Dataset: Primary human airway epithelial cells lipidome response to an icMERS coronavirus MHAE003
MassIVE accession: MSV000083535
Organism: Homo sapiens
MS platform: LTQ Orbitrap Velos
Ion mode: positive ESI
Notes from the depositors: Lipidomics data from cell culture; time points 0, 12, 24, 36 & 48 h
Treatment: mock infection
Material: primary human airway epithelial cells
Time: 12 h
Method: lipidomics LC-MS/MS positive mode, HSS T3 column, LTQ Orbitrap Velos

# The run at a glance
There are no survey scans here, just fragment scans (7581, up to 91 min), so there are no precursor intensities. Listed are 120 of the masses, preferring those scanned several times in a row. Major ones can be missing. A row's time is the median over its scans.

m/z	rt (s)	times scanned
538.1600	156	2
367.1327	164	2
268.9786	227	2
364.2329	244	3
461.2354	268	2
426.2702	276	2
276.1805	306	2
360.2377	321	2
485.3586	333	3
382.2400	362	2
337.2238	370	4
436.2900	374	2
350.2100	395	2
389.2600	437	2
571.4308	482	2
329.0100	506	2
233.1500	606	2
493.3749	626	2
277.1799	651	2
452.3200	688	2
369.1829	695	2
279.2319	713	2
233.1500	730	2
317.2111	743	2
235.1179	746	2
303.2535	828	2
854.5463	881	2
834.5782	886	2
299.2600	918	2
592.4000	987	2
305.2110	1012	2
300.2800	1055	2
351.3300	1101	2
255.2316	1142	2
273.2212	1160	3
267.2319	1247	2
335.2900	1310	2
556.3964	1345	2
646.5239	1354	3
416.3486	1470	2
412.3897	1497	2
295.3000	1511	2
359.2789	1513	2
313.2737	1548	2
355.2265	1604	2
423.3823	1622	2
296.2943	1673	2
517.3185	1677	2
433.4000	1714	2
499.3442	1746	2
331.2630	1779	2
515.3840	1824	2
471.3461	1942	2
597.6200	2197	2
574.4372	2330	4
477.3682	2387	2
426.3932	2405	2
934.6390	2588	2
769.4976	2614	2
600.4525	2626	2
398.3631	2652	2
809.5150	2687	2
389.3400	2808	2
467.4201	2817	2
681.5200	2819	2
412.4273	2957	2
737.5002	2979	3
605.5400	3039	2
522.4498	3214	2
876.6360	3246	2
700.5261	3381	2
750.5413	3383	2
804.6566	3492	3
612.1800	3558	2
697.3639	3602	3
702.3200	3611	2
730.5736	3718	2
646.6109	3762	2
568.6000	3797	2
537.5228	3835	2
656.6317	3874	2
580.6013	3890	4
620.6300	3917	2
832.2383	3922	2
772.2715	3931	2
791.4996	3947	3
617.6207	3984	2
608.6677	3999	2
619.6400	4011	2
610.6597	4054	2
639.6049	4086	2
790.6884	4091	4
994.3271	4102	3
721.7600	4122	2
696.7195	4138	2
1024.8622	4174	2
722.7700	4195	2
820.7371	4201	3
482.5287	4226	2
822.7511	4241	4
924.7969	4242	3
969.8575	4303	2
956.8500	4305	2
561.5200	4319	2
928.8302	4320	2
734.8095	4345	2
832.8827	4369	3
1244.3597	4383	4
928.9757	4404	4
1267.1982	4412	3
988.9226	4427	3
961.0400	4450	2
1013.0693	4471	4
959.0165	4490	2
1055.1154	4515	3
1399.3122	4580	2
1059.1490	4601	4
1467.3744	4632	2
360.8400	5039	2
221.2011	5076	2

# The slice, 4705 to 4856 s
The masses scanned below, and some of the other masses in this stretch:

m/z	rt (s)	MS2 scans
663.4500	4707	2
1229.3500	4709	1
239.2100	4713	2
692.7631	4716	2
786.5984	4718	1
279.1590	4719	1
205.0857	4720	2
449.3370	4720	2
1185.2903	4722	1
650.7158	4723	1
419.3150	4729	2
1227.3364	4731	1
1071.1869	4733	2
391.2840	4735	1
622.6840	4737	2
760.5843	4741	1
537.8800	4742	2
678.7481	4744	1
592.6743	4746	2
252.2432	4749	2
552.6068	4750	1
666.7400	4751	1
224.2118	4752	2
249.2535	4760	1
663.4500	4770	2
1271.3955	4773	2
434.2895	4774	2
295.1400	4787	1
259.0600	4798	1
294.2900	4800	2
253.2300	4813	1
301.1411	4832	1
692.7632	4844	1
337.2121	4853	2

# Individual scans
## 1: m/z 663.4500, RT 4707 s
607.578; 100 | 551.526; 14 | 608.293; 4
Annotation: Composition C42H64O4P+; not identified further. A better scan would help confirm this. Some main peaks are unassigned, so the spectrum may be mixed.

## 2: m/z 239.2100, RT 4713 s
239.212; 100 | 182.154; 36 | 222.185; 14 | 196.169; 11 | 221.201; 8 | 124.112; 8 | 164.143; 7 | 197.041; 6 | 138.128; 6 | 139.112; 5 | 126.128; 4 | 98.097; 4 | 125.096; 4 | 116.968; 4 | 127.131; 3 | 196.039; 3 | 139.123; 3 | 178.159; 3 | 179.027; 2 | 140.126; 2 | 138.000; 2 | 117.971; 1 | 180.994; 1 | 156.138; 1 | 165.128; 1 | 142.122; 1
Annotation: C14H27N2O+; most likely C14H26N2O as [M+H]+. No structure assigned.
Peaks:
  98.097 C6H12N+
  124.112 C8H14N+
  125.096 C8H13O+
  126.128 C8H16N+
  138.128 C9H16N+
  139.112 C9H15O+
  139.123 C8H15N2+
  164.143 C11H18N+
  178.159 C12H20N+
  182.154 C11H20NO+
  196.169 C12H22NO+
  221.201 C14H25N2+
  222.185 C14H24NO+
  239.212 precursor

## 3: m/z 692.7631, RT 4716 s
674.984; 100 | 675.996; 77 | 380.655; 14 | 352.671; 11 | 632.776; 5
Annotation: Reads as inorganic or metal-containing ion. A better scan would help confirm this.

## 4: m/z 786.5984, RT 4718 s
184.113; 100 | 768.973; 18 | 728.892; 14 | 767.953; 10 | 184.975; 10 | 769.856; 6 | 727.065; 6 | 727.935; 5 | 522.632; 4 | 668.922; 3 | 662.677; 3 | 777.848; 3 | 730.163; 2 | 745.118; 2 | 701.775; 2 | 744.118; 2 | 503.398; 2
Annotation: Best ion formula, uncertain: C44H85NO8P+. Likely class: Glycerophospholipids.
Peaks:
  184.113 C13H14N+

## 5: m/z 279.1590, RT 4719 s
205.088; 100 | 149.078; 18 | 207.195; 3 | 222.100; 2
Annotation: Best ion formula, uncertain: C16H23O4+. A better scan would help confirm this. Some main peaks are unassigned, so the spectrum may be mixed.

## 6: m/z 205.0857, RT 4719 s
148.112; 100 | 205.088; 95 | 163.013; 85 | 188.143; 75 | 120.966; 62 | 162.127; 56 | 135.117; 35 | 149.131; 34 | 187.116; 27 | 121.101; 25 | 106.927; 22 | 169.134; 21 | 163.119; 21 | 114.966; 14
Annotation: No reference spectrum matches. No formula scored well.

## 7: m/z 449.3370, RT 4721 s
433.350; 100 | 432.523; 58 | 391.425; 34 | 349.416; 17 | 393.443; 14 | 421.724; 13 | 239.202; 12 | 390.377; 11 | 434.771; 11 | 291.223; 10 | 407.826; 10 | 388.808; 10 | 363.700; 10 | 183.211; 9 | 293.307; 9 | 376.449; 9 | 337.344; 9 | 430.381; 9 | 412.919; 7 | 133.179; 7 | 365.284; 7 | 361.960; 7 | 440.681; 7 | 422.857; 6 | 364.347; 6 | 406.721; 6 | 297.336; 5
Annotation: Best ion formula, uncertain: C26H45N2O4+. A better scan would help confirm this. Some main peaks are unassigned, so the spectrum may be mixed.

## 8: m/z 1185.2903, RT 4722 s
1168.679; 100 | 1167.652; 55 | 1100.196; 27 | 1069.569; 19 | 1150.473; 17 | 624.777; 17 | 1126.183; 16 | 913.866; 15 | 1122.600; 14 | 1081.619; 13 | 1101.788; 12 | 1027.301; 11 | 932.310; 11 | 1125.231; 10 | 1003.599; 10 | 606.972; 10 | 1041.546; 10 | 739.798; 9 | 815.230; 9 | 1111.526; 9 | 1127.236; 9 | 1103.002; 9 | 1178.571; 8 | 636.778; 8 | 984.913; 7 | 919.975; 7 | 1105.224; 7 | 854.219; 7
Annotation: Best ion formula, uncertain: C54H57O30+.

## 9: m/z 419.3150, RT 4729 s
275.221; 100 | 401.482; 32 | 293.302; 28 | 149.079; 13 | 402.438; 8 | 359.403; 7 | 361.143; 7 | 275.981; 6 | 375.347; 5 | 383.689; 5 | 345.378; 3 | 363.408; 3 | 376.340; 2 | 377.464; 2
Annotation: C26H43O4+; most likely C26H42O4 as [M+H]+. No structure assigned. A better scan would help confirm this.
Peaks:
  275.221 C15H31O4+

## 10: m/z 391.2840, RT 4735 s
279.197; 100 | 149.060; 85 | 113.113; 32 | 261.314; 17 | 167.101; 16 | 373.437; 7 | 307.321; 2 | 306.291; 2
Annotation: Best ion formula, uncertain: C24H39O4+.
Peaks:
  149.060 C9H9O2+
  279.197 C17H27O3+

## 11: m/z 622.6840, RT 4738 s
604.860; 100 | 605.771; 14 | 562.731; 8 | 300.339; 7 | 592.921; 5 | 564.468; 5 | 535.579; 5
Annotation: Best ion formula, uncertain: C42H88NO+. A better scan would help confirm this.

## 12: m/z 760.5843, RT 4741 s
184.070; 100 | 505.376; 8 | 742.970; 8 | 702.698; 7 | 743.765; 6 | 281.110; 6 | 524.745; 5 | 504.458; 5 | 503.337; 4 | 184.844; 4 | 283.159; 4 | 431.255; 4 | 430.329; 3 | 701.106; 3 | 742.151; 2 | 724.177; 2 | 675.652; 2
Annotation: Composition C42H83NO8P+; not identified further.

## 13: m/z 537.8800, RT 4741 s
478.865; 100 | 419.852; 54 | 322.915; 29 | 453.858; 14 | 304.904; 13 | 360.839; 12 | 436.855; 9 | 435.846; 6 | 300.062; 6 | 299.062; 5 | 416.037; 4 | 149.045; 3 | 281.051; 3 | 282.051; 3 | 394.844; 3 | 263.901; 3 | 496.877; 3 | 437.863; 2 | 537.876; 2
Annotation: Reads as inorganic or metal-containing ion.

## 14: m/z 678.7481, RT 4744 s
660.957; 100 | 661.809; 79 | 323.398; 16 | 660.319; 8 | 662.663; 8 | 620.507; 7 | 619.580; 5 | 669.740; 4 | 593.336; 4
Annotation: Reads as inorganic or metal-containing ion. A better scan would help confirm this.

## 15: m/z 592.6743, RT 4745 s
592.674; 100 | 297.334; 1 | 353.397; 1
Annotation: Best ion formula, uncertain: C41H86N+.

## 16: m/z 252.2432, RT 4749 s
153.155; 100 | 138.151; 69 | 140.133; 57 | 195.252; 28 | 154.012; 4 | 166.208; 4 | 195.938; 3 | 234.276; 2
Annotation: Composition C15H30N3+; not identified further. A better scan would help confirm this. Some main peaks are unassigned, so the spectrum may be mixed.

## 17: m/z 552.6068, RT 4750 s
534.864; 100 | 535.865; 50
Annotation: Reads as inorganic or metal-containing ion. A better scan would help confirm this.

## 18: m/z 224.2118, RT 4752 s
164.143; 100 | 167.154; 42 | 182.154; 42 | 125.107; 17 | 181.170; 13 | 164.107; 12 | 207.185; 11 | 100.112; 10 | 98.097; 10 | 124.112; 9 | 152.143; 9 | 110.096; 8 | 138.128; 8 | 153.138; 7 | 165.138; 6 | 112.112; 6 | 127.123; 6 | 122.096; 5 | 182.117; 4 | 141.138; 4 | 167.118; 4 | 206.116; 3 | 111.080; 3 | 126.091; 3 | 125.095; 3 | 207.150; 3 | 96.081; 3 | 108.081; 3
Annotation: C13H26N3+; most likely C13H25N3 as [M+H]+. No structure assigned.
Structure candidates for C13H25N3 [M+H]+, most likely first:
  CC(C)C1N2CC3(C)CN1CC(C)(C2)C3N, p=0.11
  none of these, p=0.89
Peaks:
  98.097 C6H12N+
  100.112 C6H14N+
  110.096 C7H12N+
  112.112 C7H14N+
  122.096 C8H12N+
  124.112 C8H14N+
  125.107 C7H13N2+
  127.123 C7H15N2+
  138.128 C9H16N+
  141.138 C8H17N2+
  152.143 C10H18N+
  153.138 C9H17N2+
  164.143 C11H18N+
  165.138 C10H17N2+
  167.154 C10H19N2+
  181.170 C11H21N2+
  207.185 C13H23N2+

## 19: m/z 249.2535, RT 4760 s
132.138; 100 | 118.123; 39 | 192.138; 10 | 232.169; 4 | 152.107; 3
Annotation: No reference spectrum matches. No formula scored well. Fragments with one fitting formula: 132.138 C7H18NO+, 118.123 C6H16NO+.

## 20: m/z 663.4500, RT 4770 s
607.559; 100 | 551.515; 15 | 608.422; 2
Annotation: Composition C42H64O4P+; not identified further. A better scan would help confirm this. Some main peaks are unassigned, so the spectrum may be mixed.

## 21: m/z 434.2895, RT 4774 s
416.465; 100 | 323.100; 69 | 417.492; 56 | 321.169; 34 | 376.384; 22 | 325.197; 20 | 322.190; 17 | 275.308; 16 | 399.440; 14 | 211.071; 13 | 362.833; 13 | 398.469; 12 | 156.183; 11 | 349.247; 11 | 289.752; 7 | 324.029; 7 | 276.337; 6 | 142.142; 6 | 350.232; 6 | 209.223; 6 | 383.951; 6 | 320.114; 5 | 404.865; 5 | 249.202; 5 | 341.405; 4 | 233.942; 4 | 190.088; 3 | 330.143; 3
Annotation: Best ion formula, uncertain: C25H40NO5+. A better scan would help confirm this. Some main peaks are unassigned, so the spectrum may be mixed.

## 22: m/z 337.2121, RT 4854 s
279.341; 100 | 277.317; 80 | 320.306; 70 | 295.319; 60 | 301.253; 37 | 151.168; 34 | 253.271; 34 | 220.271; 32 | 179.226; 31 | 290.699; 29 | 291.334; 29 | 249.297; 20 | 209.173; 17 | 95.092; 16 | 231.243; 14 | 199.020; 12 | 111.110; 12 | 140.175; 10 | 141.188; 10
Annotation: Best ion formula, uncertain: C18H29N2O4+. Some main peaks are unassigned, so the spectrum may be mixed.

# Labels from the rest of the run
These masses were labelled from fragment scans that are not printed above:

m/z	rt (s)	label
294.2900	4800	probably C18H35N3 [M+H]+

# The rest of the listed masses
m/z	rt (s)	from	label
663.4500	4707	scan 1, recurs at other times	probably C42H64O4P+ (the spectrum may be mixed) (perhaps background, or a peak's tail)
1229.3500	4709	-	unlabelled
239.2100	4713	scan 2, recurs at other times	probably C14H26N2O [M+H]+ (perhaps background, or a peak's tail)
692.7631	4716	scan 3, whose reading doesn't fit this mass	unlabelled
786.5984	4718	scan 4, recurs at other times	tentatively C44H85NO8P+ (perhaps background, or a peak's tail)
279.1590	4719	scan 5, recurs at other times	tentatively C16H23O4+ (the spectrum may be mixed) (perhaps background, or a peak's tail)
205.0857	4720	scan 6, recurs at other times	unlabelled (perhaps background, or a peak's tail)
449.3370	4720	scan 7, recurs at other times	tentatively C26H45N2O4+ (the spectrum may be mixed) (perhaps background, or a peak's tail)
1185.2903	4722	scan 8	tentatively C54H57O30+
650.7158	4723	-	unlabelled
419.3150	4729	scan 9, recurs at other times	probably C26H42O4 [M+H]+ (perhaps background, or a peak's tail)
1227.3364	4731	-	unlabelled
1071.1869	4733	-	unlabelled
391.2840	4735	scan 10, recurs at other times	tentatively C24H39O4+ (perhaps background, or a peak's tail)
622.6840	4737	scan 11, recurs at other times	tentatively C42H88NO+ (perhaps background, or a peak's tail)
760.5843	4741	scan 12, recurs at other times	probably C42H83NO8P+ (perhaps background, or a peak's tail)
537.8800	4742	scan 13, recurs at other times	probably an inorganic or metal-containing ion (perhaps background, or a peak's tail)
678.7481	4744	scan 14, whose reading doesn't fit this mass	unlabelled
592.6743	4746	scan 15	tentatively C41H86N+
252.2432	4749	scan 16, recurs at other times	probably C15H30N3+ (the spectrum may be mixed) (perhaps background, or a peak's tail)
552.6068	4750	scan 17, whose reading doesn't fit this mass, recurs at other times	unlabelled (perhaps background, or a peak's tail)
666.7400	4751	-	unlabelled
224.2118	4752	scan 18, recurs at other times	probably C13H25N3 [M+H]+ (perhaps background, or a peak's tail)
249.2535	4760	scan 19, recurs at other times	unlabelled (perhaps background, or a peak's tail)
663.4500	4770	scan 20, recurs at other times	probably C42H64O4P+ (the spectrum may be mixed) (perhaps background, or a peak's tail)
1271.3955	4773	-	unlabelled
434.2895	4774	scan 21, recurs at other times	tentatively C25H40NO5+ (the spectrum may be mixed) (perhaps background, or a peak's tail)
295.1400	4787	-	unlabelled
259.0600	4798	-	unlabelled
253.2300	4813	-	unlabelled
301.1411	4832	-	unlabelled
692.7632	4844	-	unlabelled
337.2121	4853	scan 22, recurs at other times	tentatively C18H29N2O4+ (the spectrum may be mixed) (perhaps background, or a peak's tail)